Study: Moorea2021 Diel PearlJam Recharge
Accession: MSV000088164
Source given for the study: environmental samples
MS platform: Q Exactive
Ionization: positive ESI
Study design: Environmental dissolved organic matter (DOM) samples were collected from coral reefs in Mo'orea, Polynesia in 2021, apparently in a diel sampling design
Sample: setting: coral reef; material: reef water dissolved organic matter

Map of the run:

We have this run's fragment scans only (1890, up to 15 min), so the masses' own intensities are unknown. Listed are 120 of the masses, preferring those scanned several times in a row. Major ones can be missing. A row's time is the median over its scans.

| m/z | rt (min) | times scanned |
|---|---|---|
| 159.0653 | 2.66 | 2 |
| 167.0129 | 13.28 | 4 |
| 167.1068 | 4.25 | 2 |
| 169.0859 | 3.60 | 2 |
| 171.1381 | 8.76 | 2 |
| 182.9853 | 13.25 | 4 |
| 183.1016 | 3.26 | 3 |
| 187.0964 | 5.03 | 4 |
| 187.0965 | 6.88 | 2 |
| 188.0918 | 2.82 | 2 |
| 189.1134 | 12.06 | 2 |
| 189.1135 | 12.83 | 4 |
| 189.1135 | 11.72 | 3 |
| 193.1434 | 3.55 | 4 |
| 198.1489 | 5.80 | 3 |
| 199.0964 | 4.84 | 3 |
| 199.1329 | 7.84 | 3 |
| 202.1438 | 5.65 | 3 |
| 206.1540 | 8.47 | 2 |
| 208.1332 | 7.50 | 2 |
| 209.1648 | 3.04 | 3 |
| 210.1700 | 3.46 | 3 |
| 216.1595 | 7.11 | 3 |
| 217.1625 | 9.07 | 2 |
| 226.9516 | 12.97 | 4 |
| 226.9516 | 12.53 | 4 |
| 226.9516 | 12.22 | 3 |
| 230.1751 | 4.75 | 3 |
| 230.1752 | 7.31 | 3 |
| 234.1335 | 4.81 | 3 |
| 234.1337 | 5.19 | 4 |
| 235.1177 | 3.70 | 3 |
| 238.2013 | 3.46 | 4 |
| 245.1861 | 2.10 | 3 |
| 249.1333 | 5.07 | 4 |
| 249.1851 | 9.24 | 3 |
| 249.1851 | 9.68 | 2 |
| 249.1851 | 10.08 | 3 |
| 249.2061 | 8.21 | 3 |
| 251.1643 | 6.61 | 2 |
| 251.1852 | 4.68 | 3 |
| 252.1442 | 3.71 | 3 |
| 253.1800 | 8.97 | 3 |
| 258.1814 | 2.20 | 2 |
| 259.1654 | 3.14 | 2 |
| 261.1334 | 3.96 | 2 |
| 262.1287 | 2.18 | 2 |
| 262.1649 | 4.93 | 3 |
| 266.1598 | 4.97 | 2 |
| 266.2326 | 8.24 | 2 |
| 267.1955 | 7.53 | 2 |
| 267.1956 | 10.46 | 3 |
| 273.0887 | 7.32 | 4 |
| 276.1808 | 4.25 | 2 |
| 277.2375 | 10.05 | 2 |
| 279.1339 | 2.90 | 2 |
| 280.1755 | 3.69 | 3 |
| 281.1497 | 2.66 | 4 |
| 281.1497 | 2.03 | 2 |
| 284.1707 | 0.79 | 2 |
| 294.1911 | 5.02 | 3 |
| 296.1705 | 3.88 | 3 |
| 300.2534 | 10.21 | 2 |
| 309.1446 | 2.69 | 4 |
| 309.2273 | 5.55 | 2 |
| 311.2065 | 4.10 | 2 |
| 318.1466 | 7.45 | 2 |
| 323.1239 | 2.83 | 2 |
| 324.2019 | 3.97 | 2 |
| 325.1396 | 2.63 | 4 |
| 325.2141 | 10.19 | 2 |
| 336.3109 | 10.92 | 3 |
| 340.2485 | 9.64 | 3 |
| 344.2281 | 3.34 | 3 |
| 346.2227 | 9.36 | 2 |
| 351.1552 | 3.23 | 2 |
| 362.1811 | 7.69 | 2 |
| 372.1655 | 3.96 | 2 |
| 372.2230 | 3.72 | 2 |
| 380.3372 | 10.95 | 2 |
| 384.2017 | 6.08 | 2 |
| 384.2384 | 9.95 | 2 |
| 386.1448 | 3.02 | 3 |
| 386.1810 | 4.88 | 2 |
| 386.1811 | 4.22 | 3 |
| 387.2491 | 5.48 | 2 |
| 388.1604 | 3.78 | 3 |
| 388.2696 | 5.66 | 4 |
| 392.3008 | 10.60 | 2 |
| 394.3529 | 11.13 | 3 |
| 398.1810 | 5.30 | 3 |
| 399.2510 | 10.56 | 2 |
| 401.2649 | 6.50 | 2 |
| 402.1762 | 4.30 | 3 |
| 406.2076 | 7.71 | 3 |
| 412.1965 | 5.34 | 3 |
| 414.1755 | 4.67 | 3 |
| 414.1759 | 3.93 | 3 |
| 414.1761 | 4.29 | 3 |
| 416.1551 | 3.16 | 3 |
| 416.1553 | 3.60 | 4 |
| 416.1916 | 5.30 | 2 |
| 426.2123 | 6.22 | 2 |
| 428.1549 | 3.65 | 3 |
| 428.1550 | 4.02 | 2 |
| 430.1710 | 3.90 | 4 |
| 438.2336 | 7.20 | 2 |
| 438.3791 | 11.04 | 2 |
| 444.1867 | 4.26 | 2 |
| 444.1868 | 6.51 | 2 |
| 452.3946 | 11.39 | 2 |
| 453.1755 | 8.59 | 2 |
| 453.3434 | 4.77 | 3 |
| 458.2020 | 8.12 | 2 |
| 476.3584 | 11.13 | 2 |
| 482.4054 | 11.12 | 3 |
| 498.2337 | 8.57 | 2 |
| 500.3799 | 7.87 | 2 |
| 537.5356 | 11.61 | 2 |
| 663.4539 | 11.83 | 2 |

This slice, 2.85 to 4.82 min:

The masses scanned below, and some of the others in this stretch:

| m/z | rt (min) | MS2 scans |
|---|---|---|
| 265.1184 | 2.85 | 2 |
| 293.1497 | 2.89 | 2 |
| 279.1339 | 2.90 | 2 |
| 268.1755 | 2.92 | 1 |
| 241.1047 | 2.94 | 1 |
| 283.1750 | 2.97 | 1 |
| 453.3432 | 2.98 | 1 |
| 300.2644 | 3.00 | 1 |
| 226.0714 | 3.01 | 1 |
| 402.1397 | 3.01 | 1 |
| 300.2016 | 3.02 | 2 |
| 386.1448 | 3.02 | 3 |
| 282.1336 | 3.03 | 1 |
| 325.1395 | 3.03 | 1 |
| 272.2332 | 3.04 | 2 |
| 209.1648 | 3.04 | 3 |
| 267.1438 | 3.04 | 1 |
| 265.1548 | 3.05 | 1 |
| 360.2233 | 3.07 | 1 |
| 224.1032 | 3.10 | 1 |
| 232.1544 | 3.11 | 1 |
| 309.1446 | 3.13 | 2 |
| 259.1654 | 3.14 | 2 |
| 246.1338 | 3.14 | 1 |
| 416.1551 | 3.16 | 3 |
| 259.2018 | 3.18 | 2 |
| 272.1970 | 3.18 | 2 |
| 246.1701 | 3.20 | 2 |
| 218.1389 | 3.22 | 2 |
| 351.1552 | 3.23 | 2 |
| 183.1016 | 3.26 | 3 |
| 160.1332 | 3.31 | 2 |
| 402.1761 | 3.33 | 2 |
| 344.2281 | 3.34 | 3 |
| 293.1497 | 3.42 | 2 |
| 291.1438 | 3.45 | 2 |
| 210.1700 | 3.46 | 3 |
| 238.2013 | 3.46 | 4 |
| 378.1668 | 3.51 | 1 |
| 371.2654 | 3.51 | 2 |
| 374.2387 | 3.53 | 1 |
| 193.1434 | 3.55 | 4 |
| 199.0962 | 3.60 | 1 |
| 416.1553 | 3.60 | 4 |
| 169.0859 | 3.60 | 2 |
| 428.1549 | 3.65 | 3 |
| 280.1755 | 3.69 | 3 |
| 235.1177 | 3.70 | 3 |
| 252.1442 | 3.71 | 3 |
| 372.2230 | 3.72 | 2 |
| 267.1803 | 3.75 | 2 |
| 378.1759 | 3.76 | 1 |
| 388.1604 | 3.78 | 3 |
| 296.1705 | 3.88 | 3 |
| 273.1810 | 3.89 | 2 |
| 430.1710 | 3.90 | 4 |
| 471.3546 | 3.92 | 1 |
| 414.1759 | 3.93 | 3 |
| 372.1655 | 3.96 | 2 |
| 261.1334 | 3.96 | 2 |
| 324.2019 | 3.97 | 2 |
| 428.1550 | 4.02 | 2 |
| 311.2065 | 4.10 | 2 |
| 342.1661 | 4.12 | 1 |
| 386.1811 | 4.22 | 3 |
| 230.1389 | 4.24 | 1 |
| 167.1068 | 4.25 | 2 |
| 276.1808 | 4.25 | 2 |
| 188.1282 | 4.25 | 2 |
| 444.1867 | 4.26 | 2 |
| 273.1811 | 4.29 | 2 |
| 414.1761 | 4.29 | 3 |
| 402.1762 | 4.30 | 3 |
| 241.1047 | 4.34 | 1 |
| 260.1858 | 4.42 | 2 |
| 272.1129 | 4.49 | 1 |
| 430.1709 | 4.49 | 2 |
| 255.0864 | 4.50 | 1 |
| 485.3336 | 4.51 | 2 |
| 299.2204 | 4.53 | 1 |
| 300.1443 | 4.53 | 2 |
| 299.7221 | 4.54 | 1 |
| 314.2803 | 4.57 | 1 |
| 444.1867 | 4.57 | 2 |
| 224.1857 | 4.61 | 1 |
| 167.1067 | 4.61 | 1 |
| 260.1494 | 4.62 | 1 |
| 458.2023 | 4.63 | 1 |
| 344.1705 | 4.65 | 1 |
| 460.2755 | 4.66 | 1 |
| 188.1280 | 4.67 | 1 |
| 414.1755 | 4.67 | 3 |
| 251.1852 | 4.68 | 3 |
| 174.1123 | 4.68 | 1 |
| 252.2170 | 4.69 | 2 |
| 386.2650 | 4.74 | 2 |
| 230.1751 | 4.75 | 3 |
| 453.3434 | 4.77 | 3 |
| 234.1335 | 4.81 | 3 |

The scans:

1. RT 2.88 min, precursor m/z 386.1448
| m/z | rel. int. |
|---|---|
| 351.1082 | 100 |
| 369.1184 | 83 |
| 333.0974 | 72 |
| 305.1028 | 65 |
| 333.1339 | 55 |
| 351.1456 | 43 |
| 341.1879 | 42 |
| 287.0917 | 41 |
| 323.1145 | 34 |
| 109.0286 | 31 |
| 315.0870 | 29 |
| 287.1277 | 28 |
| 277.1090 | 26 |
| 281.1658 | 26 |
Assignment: Ion formula C17H24NO9+; adduct and structure open. Estimated probability 1.00.
Annotated peaks:
m/z 369.1184 C17H21O9+ loss of NH3
m/z 351.1082 C17H19O8+ loss of H2O + NH3
m/z 333.0974 C17H17O7+ loss of 2 H2O + NH3
m/z 315.0870 C17H15O6+
m/z 305.1028 C16H17O6+
m/z 287.0917 C16H15O5+
m/z 109.0286 C6H5O2+

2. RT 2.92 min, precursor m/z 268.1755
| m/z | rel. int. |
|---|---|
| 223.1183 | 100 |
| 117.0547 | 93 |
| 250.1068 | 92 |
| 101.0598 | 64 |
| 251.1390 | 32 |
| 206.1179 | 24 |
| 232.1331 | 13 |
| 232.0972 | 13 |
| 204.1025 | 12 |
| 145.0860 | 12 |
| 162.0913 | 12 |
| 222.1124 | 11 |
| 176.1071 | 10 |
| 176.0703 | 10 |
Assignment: Likely formula C11H22O6 ([M+NH4]+, ion C11H26NO6+). Estimated probability 0.95.
Annotated peaks:
m/z 223.1183 C9H19O6+ loss of C2H7N
m/z 145.0860 C7H13O3+
m/z 117.0547 C5H9O3+
m/z 101.0598 C5H9O2+

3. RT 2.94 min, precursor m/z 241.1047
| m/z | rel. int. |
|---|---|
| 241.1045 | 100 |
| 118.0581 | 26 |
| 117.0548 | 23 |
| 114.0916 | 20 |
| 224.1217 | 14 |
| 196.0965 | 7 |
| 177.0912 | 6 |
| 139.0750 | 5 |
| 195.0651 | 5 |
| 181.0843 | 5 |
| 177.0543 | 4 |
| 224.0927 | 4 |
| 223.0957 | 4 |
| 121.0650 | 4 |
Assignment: Best ion formula, uncertain: C10H18NaO5+. This spectrum alone may not be enough to confirm it. Estimated probability 0.58.
Annotated peaks:
m/z 241.1045 C10H18NaO5+ precursor
m/z 181.0843 C8H14NaO3+ loss of C2H4O2
m/z 139.0750 C8H11O2+
m/z 121.0650 C8H9O+
m/z 117.0548 C5H9O3+

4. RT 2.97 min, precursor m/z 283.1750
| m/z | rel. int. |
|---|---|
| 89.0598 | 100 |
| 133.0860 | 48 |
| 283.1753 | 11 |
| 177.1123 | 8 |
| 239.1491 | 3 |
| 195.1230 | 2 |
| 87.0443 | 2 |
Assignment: Level 2: Hexaethylene glycol | C12H26O7 | [M+H]+ | OCCOCCOCCOCCOCCOCCO.
Annotated peaks:
m/z 283.1753 C12H27O7+ precursor
m/z 239.1491 C10H23O6+ loss of C2H4O
m/z 195.1230 C8H19O5+ (piece *OCCOCCOCCOCCO)
m/z 177.1123 C8H17O4+ (piece *CCOCCOCCOCCO)
m/z 133.0860 C6H13O3+ (piece *CCOCCOCCO)
m/z 89.0598 C4H9O2+ (piece *CCOCCO)
m/z 87.0443 C4H7O2+

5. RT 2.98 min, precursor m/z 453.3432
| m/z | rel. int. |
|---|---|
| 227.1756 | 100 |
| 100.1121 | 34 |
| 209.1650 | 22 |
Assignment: Ion formula C24H45N4O4+; adduct and structure open. Estimated probability 0.91.
Annotated peaks:
m/z 227.1756 C12H23N2O2+
m/z 209.1650 C12H21N2O+
m/z 100.1121 C6H14N+

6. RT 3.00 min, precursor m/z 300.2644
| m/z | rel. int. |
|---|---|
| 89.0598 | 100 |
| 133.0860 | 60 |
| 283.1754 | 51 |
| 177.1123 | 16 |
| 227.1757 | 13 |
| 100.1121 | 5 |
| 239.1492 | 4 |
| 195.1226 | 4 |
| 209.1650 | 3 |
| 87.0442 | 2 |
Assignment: Fragments with one fitting formula: 89.0598 C4H9O2+. Formula: undetermined. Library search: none.

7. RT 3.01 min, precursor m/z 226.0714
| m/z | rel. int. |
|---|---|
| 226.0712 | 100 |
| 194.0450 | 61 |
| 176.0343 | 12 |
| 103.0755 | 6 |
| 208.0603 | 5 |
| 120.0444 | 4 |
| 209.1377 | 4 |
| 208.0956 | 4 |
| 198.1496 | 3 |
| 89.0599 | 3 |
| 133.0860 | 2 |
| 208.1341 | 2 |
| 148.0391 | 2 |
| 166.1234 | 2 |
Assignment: Likely formula C10H11NO5 ([M+H]+, ion C10H12NO5+). Estimated probability 0.96.
Annotated peaks:
m/z 226.0712 C10H12NO5+ precursor
m/z 208.0603 C10H10NO4+ loss of H2O
m/z 194.0450 C9H8NO4+ loss of CH4O
m/z 176.0343 C9H6NO3+
m/z 120.0444 C7H6NO+
m/z 89.0599 C4H9O2+

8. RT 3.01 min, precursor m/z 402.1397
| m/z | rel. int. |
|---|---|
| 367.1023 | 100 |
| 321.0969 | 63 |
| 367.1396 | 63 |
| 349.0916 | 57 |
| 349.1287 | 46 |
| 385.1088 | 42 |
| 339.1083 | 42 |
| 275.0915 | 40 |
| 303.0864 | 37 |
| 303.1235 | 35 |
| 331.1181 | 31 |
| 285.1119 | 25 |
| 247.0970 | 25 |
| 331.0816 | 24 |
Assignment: Likely formula C17H20O10 ([M+NH4]+, ion C17H24NO10+). Estimated probability 0.94.
Annotated peaks:
m/z 367.1023 C17H19O9+ loss of H2O + NH3
m/z 349.0916 C17H17O8+ loss of 2 H2O + NH3
m/z 339.1083 C16H19O8+ loss of CH5NO2
m/z 331.0816 C17H15O7+
m/z 321.0969 C16H17O7+
m/z 303.0864 C16H15O6+
m/z 275.0915 C15H15O5+
m/z 247.0970 C14H15O4+

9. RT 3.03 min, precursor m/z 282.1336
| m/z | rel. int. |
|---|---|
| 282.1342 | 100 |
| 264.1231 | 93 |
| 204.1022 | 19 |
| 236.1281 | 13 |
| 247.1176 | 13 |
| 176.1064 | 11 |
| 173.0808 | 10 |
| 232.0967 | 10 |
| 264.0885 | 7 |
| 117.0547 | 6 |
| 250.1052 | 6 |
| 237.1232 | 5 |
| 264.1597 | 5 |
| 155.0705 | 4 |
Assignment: Likely formula C14H19NO5 ([M+H]+, ion C14H20NO5+). Estimated probability 0.97.
Annotated peaks:
m/z 282.1342 C14H20NO5+ precursor
m/z 264.1231 C14H18NO4+ loss of H2O
m/z 236.1281 C13H18NO3+ loss of CH2O2
m/z 232.0967 C13H14NO3+
m/z 204.1022 C12H14NO2+ loss of C2H6O3
m/z 176.1064 C11H14NO+
m/z 173.0808 C8H13O4+
m/z 155.0705 C8H11O3+
m/z 117.0547 C5H9O3+

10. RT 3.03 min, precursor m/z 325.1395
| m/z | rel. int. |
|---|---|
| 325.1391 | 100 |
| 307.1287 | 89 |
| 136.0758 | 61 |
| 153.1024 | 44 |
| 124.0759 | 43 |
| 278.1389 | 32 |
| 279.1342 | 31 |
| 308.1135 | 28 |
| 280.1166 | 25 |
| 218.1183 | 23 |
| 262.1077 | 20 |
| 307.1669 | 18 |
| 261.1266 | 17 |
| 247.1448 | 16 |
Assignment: Ion formula C15H21N2O6+; adduct and structure open. Estimated probability 0.99.
Annotated peaks:
m/z 325.1391 C15H21N2O6+ precursor
m/z 308.1135 C15H18NO6+ loss of NH3
m/z 307.1287 C15H19N2O5+ loss of H2O
m/z 279.1342 C14H19N2O4+ loss of CH2O2
m/z 262.1077 C14H16NO4+ loss of CH5NO2
m/z 247.1448 C14H19N2O2+ loss of CH2O4
m/z 218.1183 C13H16NO2+
m/z 153.1024 C8H13N2O+
m/z 136.0758 C8H10NO+
m/z 124.0759 C7H10NO+

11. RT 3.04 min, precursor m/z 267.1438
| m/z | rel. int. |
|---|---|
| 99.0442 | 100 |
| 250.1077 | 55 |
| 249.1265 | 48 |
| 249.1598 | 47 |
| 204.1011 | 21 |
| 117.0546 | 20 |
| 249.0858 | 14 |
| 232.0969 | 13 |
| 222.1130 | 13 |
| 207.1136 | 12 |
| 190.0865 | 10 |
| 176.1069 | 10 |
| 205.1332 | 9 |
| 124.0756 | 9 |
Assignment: Fragments with one fitting formula: 124.0756 C7H10NO+, 117.0546 C5H9O3+. Formula: undetermined. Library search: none.

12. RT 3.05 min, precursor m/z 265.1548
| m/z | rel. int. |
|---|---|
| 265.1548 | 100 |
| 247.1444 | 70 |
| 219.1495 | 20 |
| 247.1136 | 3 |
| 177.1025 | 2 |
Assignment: Likely formula C14H20N2O3 ([M+H]+, ion C14H21N2O3+). Estimated probability 0.95.
Annotated peaks:
m/z 265.1548 C14H21N2O3+ precursor
m/z 247.1444 C14H19N2O2+ loss of H2O
m/z 219.1495 C13H19N2O+ loss of CH2O2

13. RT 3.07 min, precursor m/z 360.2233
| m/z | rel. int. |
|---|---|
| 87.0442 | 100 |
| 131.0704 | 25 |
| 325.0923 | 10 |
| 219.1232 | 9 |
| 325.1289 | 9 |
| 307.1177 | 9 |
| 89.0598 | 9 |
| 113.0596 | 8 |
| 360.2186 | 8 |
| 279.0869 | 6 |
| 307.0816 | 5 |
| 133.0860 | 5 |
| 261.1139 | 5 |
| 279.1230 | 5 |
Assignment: Best ion formula, uncertain: C14H34NO9+. Another ion of the same compound would help confirm this. Estimated probability 0.89.
Annotated peaks:
m/z 133.0860 C6H13O3+
m/z 131.0704 C6H11O3+
m/z 113.0596 C6H9O2+
m/z 89.0598 C4H9O2+
m/z 87.0442 C4H7O2+

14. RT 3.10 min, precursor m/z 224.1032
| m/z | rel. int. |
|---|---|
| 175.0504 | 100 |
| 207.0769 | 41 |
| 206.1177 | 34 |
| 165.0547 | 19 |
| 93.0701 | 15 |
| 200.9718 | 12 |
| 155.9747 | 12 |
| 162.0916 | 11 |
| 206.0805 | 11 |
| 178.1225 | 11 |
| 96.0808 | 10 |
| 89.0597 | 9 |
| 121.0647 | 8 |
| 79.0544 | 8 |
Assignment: Ion formula C10H14N3O3+; adduct and structure open. Estimated probability 1.00.
Annotated peaks:
m/z 207.0769 C10H11N2O3+ loss of NH3
m/z 175.0504 C9H7N2O2+
m/z 165.0547 C9H9O3+ loss of CH5N3
m/z 121.0647 C8H9O+
m/z 96.0808 C6H10N+
m/z 93.0701 C7H9+
m/z 89.0597 C4H9O2+
m/z 79.0544 C6H7+

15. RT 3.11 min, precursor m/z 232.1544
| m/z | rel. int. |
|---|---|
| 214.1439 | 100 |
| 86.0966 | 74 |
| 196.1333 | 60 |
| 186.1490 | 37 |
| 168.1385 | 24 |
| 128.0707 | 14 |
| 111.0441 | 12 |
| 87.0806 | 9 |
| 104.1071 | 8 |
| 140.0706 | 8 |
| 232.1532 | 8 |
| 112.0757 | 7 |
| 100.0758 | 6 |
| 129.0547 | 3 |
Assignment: Ion formula C11H22NO4+; adduct and structure open. Estimated probability 1.00.
Annotated peaks:
m/z 232.1532 C11H22NO4+ precursor
m/z 214.1439 C11H20NO3+ loss of H2O
m/z 196.1333 C11H18NO2+ loss of 2 H2O
m/z 186.1490 C10H20NO2+ loss of CH2O2
m/z 168.1385 C10H18NO+ loss of CH2O2 + H2O
m/z 128.0707 C6H10NO2+
m/z 112.0757 C6H10NO+
m/z 111.0441 C6H7O2+
m/z 104.1071 C5H14NO+
m/z 100.0758 C5H10NO+
m/z 87.0806 C5H11O+
m/z 86.0966 C5H12N+

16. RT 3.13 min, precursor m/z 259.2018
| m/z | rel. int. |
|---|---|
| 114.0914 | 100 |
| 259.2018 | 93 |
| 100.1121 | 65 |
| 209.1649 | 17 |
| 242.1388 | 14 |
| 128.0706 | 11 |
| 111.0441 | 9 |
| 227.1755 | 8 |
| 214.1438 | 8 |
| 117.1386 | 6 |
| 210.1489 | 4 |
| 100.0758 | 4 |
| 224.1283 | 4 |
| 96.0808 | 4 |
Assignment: Likely formula C13H26N2O3 ([M+H]+, ion C13H27N2O3+). Estimated probability 0.98. Class: Fatty Acyls.
Annotated peaks:
m/z 259.2018 C13H27N2O3+ precursor
m/z 227.1755 C12H23N2O2+ loss of CH4O
m/z 214.1438 C11H20NO3+ loss of C2H7N
m/z 210.1489 C12H20NO2+
m/z 209.1649 C12H21N2O+
m/z 128.0706 C6H10NO2+
m/z 117.1386 C6H17N2+
m/z 114.0914 C6H12NO+
m/z 111.0441 C6H7O2+
m/z 100.1121 C6H14N+
m/z 100.0758 C5H10NO+

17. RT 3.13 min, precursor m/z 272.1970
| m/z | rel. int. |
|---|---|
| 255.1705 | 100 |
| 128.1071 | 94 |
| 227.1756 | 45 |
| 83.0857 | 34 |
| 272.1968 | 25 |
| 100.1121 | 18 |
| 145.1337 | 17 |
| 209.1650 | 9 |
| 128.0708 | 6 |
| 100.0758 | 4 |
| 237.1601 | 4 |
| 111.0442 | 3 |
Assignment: Ion formula C13H26N3O3+; adduct and structure open. Estimated probability 0.96.
Annotated peaks:
m/z 272.1968 C13H26N3O3+ precursor
m/z 255.1705 C13H23N2O3+ loss of NH3
m/z 227.1756 C12H23N2O2+ loss of CH3NO
m/z 209.1650 C12H21N2O+ loss of CH5NO2
m/z 145.1337 C7H17N2O+
m/z 128.1071 C7H14NO+
m/z 128.0708 C6H10NO2+
m/z 100.1121 C6H14N+
m/z 83.0857 C6H11+

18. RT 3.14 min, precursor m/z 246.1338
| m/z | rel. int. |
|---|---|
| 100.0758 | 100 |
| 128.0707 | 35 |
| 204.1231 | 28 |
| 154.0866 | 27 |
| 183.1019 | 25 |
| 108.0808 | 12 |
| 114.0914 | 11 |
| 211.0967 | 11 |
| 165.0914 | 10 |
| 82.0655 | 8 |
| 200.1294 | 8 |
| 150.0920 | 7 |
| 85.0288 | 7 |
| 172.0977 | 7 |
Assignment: Likely formula C11H19NO5 ([M+H]+, ion C11H20NO5+). Estimated probability 0.85.
Annotated peaks:
m/z 211.0967 C11H15O4+ loss of H2O + NH3
m/z 204.1231 C9H18NO4+ loss of C2H2O
m/z 183.1019 C10H15O3+ loss of CH5NO2
m/z 172.0977 C8H14NO3+ loss of C3H6O2
m/z 165.0914 C10H13O2+
m/z 154.0866 C8H12NO2+ loss of C3H8O3
m/z 150.0920 C9H12NO+
m/z 128.0707 C6H10NO2+
m/z 114.0914 C6H12NO+
m/z 108.0808 C7H10N+
m/z 100.0758 C5H10NO+
m/z 85.0288 C4H5O2+
m/z 82.0655 C5H8N+

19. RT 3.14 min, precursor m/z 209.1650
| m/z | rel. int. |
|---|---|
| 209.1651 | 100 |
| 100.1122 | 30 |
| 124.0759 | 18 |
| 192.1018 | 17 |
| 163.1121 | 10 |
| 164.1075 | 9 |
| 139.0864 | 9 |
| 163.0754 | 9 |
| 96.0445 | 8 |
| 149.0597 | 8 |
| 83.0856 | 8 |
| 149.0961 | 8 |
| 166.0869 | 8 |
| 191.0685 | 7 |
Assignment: Ion formula C12H21N2O+; adduct and structure open. Estimated probability 0.96.
Annotated peaks:
m/z 209.1651 C12H21N2O+ precursor
m/z 164.1075 C10H14NO+ loss of C2H7N
m/z 163.1121 C11H15O+ loss of CH6N2
m/z 149.0961 C10H13O+ loss of C2H8N2
m/z 139.0864 C7H11N2O+ loss of C5H10
m/z 124.0759 C7H10NO+ loss of C5H11N
m/z 100.1122 C6H14N+
m/z 96.0445 C5H6NO+
m/z 83.0856 C6H11+

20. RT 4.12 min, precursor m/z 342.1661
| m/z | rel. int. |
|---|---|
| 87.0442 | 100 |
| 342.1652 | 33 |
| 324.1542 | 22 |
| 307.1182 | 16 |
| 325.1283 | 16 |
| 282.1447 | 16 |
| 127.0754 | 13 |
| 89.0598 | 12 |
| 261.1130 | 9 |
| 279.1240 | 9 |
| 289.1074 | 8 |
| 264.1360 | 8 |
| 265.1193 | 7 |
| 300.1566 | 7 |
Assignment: Best ion formula, uncertain: C15H24N3O6+. Estimated probability 0.71.
Annotated peaks:
m/z 342.1652 C15H24N3O6+ precursor
m/z 300.1566 C13H22N3O5+ loss of C2H2O
m/z 282.1447 C13H20N3O4+ loss of C2H4O2
m/z 265.1193 C13H17N2O4+ loss of C2H7NO2
m/z 127.0754 C7H11O2+
m/z 89.0598 C4H9O2+
m/z 87.0442 C4H7O2+

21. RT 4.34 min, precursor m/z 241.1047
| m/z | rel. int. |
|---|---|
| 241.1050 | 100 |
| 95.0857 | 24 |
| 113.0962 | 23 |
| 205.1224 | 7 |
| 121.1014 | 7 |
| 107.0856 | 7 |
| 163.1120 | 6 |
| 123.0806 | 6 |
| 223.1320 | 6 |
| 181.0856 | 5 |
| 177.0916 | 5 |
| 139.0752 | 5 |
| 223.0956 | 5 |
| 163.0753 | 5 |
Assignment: Best ion formula, uncertain: C10H18NaO5+. This spectrum alone may not be enough to confirm it. Estimated probability 0.61.
Annotated peaks:
m/z 241.1050 C10H18NaO5+ precursor
m/z 181.0856 C10H13O3+
m/z 163.0753 C10H11O2+
m/z 139.0752 C8H11O2+
m/z 123.0806 C8H11O+
m/z 121.1014 C9H13+
m/z 113.0962 C7H13O+
m/z 107.0856 C8H11+
m/z 95.0857 C7H11+

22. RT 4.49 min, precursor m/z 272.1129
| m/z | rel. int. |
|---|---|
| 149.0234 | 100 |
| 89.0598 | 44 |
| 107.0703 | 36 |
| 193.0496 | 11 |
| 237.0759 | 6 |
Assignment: Tentatively 2-[2-(2-hydroxyethoxy)ethoxycarbonyl]benzoic acid, O=C(O)c1ccccc1C(=O)OCCOCCO (C12H14O6, [M+NH4]+). Estimated probability 0.65. Class: Benzene and substituted derivatives.
Structure candidates for C12H14O6 [M+NH4]+, most likely first:
2-[2-(2-hydroxyethoxy)ethoxycarbonyl]benzoic acid, O=C(O)c1ccccc1C(=O)OCCOCCO, p=0.65
none of these, p=0.35
Annotated peaks:
m/z 237.0759 C12H13O5+ loss of H2O + NH3
m/z 193.0496 C10H9O4+
m/z 149.0234 C8H5O3+
m/z 107.0703 C4H11O3+
m/z 89.0598 C4H9O2+

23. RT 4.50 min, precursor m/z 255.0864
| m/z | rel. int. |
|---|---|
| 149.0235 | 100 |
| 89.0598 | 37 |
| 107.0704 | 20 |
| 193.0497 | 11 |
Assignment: Comes out with scan 22, and the two masses fit one molecule, C12H14O6, as [M+NH4]+ there and [M+H]+ here. Tentatively 2-[2-(2-hydroxyethoxy)ethoxycarbonyl]benzoic acid, O=C(O)c1ccccc1C(=O)OCCOCCO (C12H14O6, [M+H]+). Estimated probability 0.57. Class: Benzene and substituted derivatives.
Structure candidates for C12H14O6 [M+H]+, most likely first:
2-[2-(2-hydroxyethoxy)ethoxycarbonyl]benzoic acid, O=C(O)c1ccccc1C(=O)OCCOCCO, p=0.57
bis(2-hydroxyethyl) benzene-1,2-dicarboxylate, O=C(OCCO)c1ccccc1C(=O)OCCO, p=0.05
none of these, p=0.38
Annotated peaks:
m/z 193.0497 C10H9O4+ loss of C2H6O2
m/z 149.0235 C8H5O3+
m/z 107.0704 C4H11O3+
m/z 89.0598 C4H9O2+

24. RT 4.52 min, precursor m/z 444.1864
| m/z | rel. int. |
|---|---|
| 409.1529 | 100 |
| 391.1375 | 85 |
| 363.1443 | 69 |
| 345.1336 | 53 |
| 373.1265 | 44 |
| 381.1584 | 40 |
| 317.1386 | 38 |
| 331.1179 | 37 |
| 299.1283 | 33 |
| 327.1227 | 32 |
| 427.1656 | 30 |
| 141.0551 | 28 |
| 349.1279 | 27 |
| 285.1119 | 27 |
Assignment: Likely formula C20H26O10 ([M+NH4]+, ion C20H30NO10+). Estimated probability 0.97.
Annotated peaks:
m/z 363.1443 C19H23O7+
m/z 349.1279 C18H21O7+
m/z 345.1336 C19H21O6+
m/z 331.1179 C18H19O6+
m/z 327.1227 C19H19O5+
m/z 317.1386 C18H21O5+
m/z 299.1283 C18H19O4+
m/z 285.1119 C17H17O4+
m/z 141.0551 C7H9O3+

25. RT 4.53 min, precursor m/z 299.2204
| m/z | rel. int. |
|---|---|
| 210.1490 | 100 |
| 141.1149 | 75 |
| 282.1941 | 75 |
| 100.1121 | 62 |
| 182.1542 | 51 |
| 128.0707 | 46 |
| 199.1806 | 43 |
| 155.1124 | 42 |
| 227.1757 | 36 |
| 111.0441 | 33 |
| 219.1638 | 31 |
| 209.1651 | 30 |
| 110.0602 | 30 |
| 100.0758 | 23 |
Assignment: Neutral losses: NH3 to 282.1941. Fragments with one fitting formula: 111.0441 C6H7O2+, 100.1121 C6H14N+. Formula: undetermined. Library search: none.

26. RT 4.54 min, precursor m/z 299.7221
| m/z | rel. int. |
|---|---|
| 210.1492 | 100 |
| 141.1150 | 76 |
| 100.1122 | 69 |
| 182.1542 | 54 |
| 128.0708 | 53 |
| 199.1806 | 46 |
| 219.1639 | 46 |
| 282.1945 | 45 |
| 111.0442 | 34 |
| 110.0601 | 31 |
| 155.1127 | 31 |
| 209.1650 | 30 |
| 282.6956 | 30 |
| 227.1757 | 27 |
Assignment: Neutral losses: NH3 to 282.6956. Formula: undetermined. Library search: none.

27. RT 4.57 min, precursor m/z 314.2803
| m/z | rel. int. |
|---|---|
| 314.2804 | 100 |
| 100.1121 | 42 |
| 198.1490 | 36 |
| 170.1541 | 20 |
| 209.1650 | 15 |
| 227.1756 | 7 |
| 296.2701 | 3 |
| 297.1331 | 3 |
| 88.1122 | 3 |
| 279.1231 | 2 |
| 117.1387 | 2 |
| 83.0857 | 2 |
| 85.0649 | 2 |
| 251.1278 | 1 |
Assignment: Likely formula C17H35N3O2 ([M+H]+, ion C17H36N3O2+). Estimated probability 0.98.
Structure candidates for C17H35N3O2 [M+H]+, most likely first:
CCCCCNC(=O)CCCCC(=O)NCCCCCCN (in silico), p=0.20
none of these, p=0.80
Annotated peaks:
m/z 314.2804 C17H36N3O2+ precursor
m/z 296.2701 C17H34N3O+ loss of H2O
m/z 227.1756 C12H23N2O2+ loss of C5H13N
m/z 198.1490 C11H20NO2+
m/z 170.1541 C10H20NO+
m/z 117.1387 C6H17N2+
m/z 100.1121 C6H14N+
m/z 88.1122 C5H14N+

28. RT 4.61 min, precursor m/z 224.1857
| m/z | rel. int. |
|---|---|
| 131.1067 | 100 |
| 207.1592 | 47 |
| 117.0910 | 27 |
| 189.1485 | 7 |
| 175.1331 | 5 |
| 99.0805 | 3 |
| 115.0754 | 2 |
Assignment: Likely formula C10H22O4 ([M+NH4]+, ion C10H26NO4+). Estimated probability 0.99. Class: Organooxygen compounds.
Structure candidates for C10H22O4 [M+NH4]+, most likely first:
COCC(C)OCC(C)OCC(C)O, p=0.08
3-[3-(3-methoxypropoxy)propoxy]propan-1-ol, COCCCOCCCOCCCO, p=0.07
1-[1-(2-methoxypropoxy)propan-2-yloxy]propan-2-ol, COC(C)COCC(C)OCC(C)O, p=0.07
1-[2-(2-methoxypropoxy)propoxy]propan-2-ol, COC(C)COC(C)COCC(C)O, p=0.03
none of these, p=0.75
Annotated peaks:
m/z 207.1592 C10H23O4+ loss of NH3
m/z 189.1485 C10H21O3+ loss of H2O + NH3
m/z 175.1331 C9H19O3+
m/z 131.1067 C7H15O2+
m/z 117.0910 C6H13O2+

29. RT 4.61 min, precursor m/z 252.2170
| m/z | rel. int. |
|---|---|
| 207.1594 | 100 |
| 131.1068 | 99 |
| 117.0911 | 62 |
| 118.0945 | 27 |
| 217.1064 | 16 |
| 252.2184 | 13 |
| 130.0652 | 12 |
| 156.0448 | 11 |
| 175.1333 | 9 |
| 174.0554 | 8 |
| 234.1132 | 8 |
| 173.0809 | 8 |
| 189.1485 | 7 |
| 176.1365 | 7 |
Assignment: Likely formula C12H26O4 ([M+NH4]+, ion C12H30NO4+). Estimated probability 0.91. Class: Organooxygen compounds.
Annotated peaks:
m/z 252.2184 C12H30NO4+ precursor
m/z 207.1594 C10H23O4+ loss of C2H7N
m/z 189.1485 C10H21O3+
m/z 175.1333 C9H19O3+
m/z 131.1068 C7H15O2+
m/z 117.0911 C6H13O2+

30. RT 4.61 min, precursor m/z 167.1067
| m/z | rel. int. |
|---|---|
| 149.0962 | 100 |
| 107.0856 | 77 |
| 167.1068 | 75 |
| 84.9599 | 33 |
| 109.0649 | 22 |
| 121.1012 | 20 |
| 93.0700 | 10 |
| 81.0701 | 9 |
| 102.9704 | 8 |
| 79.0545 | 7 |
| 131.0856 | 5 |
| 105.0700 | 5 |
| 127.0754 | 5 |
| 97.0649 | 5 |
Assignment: Ion formula C10H15O2+; adduct and structure open. Estimated probability 1.00.
Annotated peaks:
m/z 167.1068 C10H15O2+ precursor
m/z 149.0962 C10H13O+ loss of H2O
m/z 131.0856 C10H11+ loss of 2 H2O
m/z 127.0754 C7H11O2+ loss of C3H4
m/z 121.1012 C9H13+ loss of CH2O2
m/z 109.0649 C7H9O+ loss of C3H6O
m/z 107.0856 C8H11+ loss of C2H4O2
m/z 105.0700 C8H9+ loss of C2H6O2
m/z 97.0649 C6H9O+ loss of C4H6O
m/z 93.0700 C7H9+ loss of C3H6O2
m/z 81.0701 C6H9+ loss of C4H6O2
m/z 79.0545 C6H7+ loss of C4H8O2

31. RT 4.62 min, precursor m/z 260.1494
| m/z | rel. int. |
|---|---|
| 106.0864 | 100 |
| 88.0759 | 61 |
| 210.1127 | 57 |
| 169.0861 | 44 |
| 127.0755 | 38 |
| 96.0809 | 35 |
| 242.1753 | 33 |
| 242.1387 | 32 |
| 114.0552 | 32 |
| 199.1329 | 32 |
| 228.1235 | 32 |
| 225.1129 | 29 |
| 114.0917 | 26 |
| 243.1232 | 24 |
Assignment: Likely formula C12H21NO5 ([M+H]+, ion C12H22NO5+). Estimated probability 0.97. Class: Fatty Acyls.
Annotated peaks:
m/z 243.1232 C12H19O5+ loss of NH3
m/z 242.1387 C12H20NO4+ loss of H2O
m/z 228.1235 C11H18NO4+ loss of CH4O
m/z 225.1129 C12H17O4+ loss of H2O + NH3
m/z 210.1127 C11H16NO3+
m/z 199.1329 C11H19O3+ loss of CH3NO2
m/z 169.0861 C9H13O3+ loss of C3H9NO2
m/z 127.0755 C7H11O2+
m/z 114.0917 C6H12NO+
m/z 114.0552 C5H8NO2+
m/z 106.0864 C4H12NO2+
m/z 96.0809 C6H10N+
m/z 88.0759 C4H10NO+

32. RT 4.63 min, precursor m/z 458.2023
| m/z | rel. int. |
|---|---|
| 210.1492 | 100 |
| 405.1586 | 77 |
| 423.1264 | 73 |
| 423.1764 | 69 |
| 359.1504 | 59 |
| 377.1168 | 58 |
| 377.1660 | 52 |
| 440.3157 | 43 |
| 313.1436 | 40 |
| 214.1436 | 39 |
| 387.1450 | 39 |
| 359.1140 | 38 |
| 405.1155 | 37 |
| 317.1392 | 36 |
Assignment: Ion formula C21H32NO10+; adduct and structure open. Estimated probability 0.95.
Annotated peaks:
m/z 387.1450 C21H23O7+
m/z 359.1504 C20H23O6+
m/z 359.1140 C19H19O7+
m/z 317.1392 C18H21O5+
m/z 313.1436 C19H21O4+
m/z 214.1436 C11H20NO3+
m/z 210.1492 C12H20NO2+

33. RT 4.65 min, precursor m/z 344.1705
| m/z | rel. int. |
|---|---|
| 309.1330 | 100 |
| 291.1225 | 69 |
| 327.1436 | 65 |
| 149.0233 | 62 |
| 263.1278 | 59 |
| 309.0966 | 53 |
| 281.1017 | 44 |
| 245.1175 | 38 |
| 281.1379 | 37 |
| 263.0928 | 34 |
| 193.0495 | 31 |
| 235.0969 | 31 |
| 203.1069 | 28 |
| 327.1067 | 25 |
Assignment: Likely formula C16H22O7 ([M+NH4]+, ion C16H26NO7+). Estimated probability 0.99.
Annotated peaks:
m/z 327.1436 C16H23O7+ loss of NH3
m/z 309.1330 C16H21O6+ loss of H2O + NH3
m/z 291.1225 C16H19O5+ loss of 2 H2O + NH3
m/z 281.1379 C15H21O5+ loss of CH5NO2
m/z 281.1017 C14H17O6+
m/z 263.1278 C15H19O4+
m/z 245.1175 C15H17O3+
m/z 235.0969 C13H15O4+
m/z 203.1069 C13H15O2+
m/z 149.0233 C8H5O3+

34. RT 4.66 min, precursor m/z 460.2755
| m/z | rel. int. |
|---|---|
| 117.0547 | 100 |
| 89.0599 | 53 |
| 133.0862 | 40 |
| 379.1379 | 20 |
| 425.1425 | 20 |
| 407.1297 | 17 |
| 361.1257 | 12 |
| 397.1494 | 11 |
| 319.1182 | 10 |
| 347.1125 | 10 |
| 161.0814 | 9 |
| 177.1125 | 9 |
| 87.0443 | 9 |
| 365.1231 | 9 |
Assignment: Likely formula C19H38O11 ([M+NH4]+, ion C19H42NO11+). Estimated probability 0.96. Class: Carboxylic acids and derivatives.
Structure candidates for C19H38O11 [M+NH4]+, most likely first:
COC(=O)COCCOCCOCCOCCOCCOCCOCCOCCO, p=0.22
O=C(O)CCOCCOCCOCCOCCOCCOCCOCCOCCO, p=0.07
none of these, p=0.71
Annotated peaks:
m/z 177.1125 C8H17O4+
m/z 161.0814 C7H13O4+
m/z 133.0862 C6H13O3+
m/z 117.0547 C5H9O3+
m/z 89.0599 C4H9O2+
m/z 87.0443 C4H7O2+

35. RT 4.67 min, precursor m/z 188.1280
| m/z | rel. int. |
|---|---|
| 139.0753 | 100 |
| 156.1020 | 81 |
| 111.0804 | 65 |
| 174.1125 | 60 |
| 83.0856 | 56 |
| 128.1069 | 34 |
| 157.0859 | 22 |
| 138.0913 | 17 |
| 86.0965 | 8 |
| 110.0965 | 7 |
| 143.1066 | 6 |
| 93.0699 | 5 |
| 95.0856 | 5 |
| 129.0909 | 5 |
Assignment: Likely formula C9H17NO3 ([M+H]+, ion C9H18NO3+). Estimated probability 0.93. Class: Fatty Acyls.
Structure candidates for C9H17NO3 [M+H]+, most likely first:
methyl 8-amino-8-oxooctanoate, COC(=O)CCCCCCC(N)=O, p=0.35
9-amino-9-oxononanoic acid, NC(=O)CCCCCCCC(=O)O, p=0.04
none of these, p=0.61
Annotated peaks:
m/z 174.1125 C8H16NO3+ loss of CH2
m/z 157.0859 C8H13O3+ loss of CH5N
m/z 156.1020 C8H14NO2+ loss of CH4O
m/z 143.1066 C8H15O2+ loss of CH3NO
m/z 139.0753 C8H11O2+
m/z 138.0913 C8H12NO+
m/z 129.0909 C7H13O2+ loss of C2H5NO
m/z 128.1069 C7H14NO+ loss of C2H4O2
m/z 111.0804 C7H11O+ loss of C2H7NO2
m/z 110.0965 C7H12N+ loss of C2H6O3
m/z 95.0856 C7H11+ loss of C2H7NO3
m/z 93.0699 C7H9+
m/z 86.0965 C5H12N+
m/z 83.0856 C6H11+

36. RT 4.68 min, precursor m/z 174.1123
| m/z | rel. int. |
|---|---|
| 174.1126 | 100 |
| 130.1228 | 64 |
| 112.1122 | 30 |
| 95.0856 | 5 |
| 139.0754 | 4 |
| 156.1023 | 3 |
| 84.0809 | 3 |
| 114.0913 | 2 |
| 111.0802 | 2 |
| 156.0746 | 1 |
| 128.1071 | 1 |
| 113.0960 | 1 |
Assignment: Ion formula C8H16NO3+; adduct and structure open. May be an in-source fragment. Estimated probability 1.00.
Annotated peaks:
m/z 174.1126 C8H16NO3+ precursor
m/z 156.1023 C8H14NO2+ loss of H2O
m/z 139.0754 C8H11O2+ loss of H2O + NH3
m/z 130.1228 C7H16NO+ loss of CO2
m/z 112.1122 C7H14N+ loss of CH2O3
m/z 95.0856 C7H11+ loss of CH5NO3
m/z 84.0809 C5H10N+ loss of C3H6O3

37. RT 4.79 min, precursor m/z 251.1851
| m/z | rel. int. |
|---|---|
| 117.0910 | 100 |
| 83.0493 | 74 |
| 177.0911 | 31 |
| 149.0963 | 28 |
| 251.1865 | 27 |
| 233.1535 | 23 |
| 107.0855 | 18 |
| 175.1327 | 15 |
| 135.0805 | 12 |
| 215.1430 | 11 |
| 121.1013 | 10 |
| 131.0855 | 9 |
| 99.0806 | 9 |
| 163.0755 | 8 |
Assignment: Likely formula C12H26O5 ([M+H]+, ion C12H27O5+). Estimated probability 0.98.
Annotated peaks:
m/z 251.1865 C12H27O5+ precursor
m/z 175.1327 C9H19O3+ loss of C3H8O2
m/z 149.0963 C10H13O+
m/z 135.0805 C9H11O+
m/z 131.0855 C10H11+
m/z 121.1013 C9H13+
m/z 117.0910 C6H13O2+
m/z 107.0855 C8H11+
m/z 99.0806 C6H11O+
m/z 83.0493 C5H7O+

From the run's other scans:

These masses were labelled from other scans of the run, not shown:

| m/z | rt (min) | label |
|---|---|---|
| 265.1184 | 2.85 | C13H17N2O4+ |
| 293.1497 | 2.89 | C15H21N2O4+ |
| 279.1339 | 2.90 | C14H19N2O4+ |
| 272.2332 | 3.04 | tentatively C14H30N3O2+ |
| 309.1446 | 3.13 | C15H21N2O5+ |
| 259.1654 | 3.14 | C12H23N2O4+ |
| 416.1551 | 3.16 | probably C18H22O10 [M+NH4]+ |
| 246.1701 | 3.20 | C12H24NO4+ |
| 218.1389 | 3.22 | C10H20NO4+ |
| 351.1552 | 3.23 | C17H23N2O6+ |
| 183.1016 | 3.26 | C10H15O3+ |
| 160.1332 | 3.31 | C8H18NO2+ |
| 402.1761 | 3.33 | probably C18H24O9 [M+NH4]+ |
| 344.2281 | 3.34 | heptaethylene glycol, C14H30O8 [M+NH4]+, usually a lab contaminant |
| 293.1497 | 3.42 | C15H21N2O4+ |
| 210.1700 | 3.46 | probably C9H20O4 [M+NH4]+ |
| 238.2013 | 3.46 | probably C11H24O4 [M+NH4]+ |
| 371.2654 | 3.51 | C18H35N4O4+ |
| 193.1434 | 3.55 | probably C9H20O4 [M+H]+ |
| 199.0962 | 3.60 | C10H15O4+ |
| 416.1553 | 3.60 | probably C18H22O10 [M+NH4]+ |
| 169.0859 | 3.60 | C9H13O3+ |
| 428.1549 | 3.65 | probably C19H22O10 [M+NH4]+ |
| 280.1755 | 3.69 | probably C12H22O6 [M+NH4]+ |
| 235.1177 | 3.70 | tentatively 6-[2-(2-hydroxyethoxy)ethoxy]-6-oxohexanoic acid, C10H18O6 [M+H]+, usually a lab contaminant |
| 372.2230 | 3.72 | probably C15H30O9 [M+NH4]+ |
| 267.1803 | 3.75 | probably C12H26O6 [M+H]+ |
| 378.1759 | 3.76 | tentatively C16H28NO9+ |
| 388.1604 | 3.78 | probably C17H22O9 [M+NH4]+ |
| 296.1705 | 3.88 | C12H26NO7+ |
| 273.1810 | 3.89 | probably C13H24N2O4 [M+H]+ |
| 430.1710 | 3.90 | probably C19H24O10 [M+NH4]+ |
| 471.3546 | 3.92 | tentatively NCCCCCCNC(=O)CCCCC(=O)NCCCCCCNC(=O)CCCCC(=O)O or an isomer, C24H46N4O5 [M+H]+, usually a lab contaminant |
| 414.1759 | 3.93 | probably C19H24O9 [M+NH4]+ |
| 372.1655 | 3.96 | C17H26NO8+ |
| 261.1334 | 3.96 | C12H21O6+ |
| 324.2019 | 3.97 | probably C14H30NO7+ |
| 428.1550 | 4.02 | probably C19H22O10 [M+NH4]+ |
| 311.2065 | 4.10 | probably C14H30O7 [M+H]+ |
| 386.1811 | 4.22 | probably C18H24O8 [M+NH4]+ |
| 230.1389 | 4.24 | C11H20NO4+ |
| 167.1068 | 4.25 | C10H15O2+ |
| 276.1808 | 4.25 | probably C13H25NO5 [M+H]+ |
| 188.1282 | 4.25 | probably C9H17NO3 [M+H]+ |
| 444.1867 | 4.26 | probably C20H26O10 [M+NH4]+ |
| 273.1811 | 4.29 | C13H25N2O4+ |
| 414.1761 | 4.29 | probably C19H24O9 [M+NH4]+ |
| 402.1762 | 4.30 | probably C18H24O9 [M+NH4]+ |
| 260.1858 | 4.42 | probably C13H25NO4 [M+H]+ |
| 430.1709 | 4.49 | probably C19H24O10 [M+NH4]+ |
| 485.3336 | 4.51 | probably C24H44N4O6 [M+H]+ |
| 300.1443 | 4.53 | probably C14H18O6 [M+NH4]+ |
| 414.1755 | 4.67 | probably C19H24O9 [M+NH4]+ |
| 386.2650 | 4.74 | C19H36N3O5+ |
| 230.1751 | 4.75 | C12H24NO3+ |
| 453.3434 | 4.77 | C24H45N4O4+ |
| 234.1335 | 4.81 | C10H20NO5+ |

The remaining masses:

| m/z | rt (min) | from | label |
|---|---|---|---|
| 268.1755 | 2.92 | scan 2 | probably C11H22O6 [M+NH4]+ |
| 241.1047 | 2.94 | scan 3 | tentatively C10H18NaO5+ |
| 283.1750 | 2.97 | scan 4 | putatively Hexaethylene glycol, C12H26O7 [M+H]+, usually a lab contaminant |
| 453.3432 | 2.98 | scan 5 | C24H45N4O4+ |
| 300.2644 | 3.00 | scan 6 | unknown |
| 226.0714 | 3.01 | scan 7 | probably C10H11NO5 [M+H]+ |
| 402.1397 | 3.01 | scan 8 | probably C17H20O10 [M+NH4]+ |
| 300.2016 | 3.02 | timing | probably [M+NH4]+ of the molecule that gives 283.1750 (putatively Hexaethylene glycol), usually a lab contaminant |
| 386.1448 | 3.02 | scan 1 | C17H24NO9+ |
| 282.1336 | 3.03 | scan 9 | probably C14H19NO5 [M+H]+ |
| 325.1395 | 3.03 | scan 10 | C15H21N2O6+ |
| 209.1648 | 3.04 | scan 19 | C12H21N2O+ |
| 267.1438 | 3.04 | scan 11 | unknown |
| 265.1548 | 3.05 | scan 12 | probably C14H20N2O3 [M+H]+ |
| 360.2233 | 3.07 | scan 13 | tentatively C14H34NO9+ |
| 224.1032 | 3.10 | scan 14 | C10H14N3O3+ |
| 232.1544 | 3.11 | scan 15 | C11H22NO4+ |
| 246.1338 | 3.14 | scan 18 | probably C11H19NO5 [M+H]+ |
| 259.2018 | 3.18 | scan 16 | probably C13H26N2O3 [M+H]+ |
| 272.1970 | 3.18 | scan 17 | C13H26N3O3+ |
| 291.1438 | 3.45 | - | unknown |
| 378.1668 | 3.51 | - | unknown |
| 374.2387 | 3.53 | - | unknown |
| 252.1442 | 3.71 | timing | probably [M+NH4]+ of the molecule that gives 235.1177 (C10H18O6), usually a lab contaminant |
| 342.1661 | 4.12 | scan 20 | tentatively C15H24N3O6+ |
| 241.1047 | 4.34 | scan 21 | tentatively C10H18NaO5+ |
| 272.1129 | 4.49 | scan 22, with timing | probably [M+NH4]+ of the molecule that gives 255.0864 (C12H14O6), usually a lab contaminant |
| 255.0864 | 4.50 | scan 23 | tentatively 2-[2-(2-hydroxyethoxy)ethoxycarbonyl]benzoic acid, C12H14O6 [M+H]+, usually a lab contaminant |
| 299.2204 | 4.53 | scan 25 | unknown |
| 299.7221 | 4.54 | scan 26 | unknown |
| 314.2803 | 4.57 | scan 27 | probably C17H35N3O2 [M+H]+ |
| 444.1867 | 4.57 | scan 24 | probably C20H26O10 [M+NH4]+ |
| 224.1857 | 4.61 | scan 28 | probably C10H22O4 [M+NH4]+ |
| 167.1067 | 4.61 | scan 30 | C10H15O2+ |
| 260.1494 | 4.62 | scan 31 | probably C12H21NO5 [M+H]+ |
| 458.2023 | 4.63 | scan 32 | C21H32NO10+ |
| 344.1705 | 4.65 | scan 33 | probably C16H22O7 [M+NH4]+ |
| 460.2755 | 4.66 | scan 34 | probably C19H38O11 [M+NH4]+ |
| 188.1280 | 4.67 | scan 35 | probably C9H17NO3 [M+H]+ |
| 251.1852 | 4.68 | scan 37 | probably C12H26O5 [M+H]+ |
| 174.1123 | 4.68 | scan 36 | C8H16NO3+ |
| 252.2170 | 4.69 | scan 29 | probably C12H26O4 [M+NH4]+ |

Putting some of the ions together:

- At 2.97 min, 2 masses probably come from one molecule, putatively Hexaethylene glycol (C12H26O7), usually a lab contaminant: 283.1750 [M+H]+ and 300.2016 [M+NH4]+.
- At 3.70 min, 2 masses probably come from one molecule, tentatively 6-[2-(2-hydroxyethoxy)ethoxy]-6-oxohexanoic acid (C10H18O6), usually a lab contaminant: 235.1177 [M+H]+ and 252.1442 [M+NH4]+.
- At 4.50 min, 2 masses probably come from one molecule, tentatively 2-[2-(2-hydroxyethoxy)ethoxycarbonyl]benzoic acid (C12H14O6), usually a lab contaminant: 255.0864 [M+H]+ and 272.1129 [M+NH4]+.